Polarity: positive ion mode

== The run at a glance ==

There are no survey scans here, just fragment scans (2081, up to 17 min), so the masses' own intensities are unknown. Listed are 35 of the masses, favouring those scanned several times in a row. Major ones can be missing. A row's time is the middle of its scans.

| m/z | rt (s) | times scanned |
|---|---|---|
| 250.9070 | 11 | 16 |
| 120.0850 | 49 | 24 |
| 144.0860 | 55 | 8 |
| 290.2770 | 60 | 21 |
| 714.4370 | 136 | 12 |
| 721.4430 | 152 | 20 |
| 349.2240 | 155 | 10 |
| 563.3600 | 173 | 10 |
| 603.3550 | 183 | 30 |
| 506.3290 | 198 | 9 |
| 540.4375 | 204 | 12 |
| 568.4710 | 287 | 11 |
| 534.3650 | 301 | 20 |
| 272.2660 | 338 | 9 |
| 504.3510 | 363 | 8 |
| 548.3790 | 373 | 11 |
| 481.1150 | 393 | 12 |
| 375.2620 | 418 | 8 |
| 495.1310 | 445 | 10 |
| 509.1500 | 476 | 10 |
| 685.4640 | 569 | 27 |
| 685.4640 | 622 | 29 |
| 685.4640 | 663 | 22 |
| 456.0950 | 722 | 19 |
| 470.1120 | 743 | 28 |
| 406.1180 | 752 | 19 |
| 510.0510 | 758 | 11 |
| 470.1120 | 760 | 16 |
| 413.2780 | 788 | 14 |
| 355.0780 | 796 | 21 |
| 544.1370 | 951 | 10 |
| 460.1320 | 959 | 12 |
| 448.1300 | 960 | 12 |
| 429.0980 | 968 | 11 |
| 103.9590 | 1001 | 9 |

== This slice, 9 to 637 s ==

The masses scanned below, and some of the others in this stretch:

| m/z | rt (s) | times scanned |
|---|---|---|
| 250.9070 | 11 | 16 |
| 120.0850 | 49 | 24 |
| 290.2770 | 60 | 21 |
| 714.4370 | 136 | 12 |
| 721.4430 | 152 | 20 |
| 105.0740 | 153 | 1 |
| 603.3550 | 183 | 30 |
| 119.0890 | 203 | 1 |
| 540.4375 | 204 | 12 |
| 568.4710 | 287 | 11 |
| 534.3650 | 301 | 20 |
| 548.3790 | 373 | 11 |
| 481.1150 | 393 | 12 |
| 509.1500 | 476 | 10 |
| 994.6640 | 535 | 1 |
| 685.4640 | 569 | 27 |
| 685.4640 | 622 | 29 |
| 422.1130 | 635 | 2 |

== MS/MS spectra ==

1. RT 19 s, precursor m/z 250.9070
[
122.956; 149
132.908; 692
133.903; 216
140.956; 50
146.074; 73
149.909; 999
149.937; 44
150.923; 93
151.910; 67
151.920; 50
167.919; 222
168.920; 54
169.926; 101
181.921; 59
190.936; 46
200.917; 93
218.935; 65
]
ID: Likely inorganic or metal-containing ion. (p = 0.80)

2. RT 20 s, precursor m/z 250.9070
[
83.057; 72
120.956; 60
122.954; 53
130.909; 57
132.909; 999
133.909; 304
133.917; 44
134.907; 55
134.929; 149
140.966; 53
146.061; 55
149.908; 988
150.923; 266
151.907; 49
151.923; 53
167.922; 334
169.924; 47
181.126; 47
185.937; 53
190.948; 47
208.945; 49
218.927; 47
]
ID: Likely inorganic or metal-containing ion. (p = 0.80)

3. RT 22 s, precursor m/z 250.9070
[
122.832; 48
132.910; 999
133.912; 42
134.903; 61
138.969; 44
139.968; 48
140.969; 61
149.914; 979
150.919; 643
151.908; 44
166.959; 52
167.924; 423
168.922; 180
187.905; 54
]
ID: Likely inorganic or metal-containing ion. (p = 0.80)

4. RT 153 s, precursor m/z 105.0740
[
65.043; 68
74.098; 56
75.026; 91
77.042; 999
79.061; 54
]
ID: Neutral losses: C2H4 to 77.042. Peaks explained: 77.042 C3H9S+, 75.026 C3H7S+. C5H13S+; most likely C5H12S as [M+H]+. No structure assigned. (p = 0.84).
Ranked candidates for C5H12S [M+H]+: 1-Pentanethiol, CCCCCS, p=0.41; 3-Methyl-1-butanethiol, CC(C)CCS, p=0.12; 2-Methyl-1-butanethiol, CCC(C)CS, p=0.09; none of these, p=0.38

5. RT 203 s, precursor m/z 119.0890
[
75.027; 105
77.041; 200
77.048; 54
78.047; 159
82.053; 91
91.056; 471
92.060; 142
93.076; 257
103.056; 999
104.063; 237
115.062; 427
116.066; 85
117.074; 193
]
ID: Neutral losses: C2H4 to 91.056, C3H6 to 77.041. Tentative composition C6H15S+. This scan alone may not settle the call. Much of the strong signal is not assigned to this ion.

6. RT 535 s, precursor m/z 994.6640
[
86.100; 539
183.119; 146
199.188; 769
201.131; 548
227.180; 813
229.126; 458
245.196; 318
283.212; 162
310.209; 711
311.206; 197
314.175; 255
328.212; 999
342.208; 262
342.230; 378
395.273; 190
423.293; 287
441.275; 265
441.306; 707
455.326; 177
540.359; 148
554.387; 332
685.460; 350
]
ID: Tentative composition C49H88N9O12+. (p = 0.51)

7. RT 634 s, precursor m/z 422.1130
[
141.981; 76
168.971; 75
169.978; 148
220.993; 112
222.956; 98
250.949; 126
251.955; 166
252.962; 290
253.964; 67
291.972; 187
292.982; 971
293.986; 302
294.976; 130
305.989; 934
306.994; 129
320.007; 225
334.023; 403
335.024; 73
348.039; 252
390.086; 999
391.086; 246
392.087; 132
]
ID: Reads as iron adduct ion (FeC15H28NO9+). (p = 0.68)

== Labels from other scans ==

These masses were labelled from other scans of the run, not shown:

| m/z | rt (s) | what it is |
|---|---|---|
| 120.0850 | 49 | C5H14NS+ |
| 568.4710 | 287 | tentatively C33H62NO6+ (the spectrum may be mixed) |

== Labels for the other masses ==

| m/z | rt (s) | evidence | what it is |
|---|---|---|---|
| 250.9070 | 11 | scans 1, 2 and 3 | probably an inorganic or metal-containing ion |
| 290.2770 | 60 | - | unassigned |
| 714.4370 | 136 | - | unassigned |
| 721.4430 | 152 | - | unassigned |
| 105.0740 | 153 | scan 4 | probably C5H12S [M+H]+ |
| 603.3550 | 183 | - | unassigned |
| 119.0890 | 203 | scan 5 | tentatively C6H15S+ (the spectrum may be mixed) |
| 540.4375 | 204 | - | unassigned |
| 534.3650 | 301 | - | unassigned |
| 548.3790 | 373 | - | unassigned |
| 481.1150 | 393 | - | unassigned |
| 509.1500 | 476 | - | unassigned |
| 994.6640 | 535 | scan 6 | tentatively C49H88N9O12+ |
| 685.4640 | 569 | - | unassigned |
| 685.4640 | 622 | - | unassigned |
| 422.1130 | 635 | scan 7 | probably an iron adduct ion |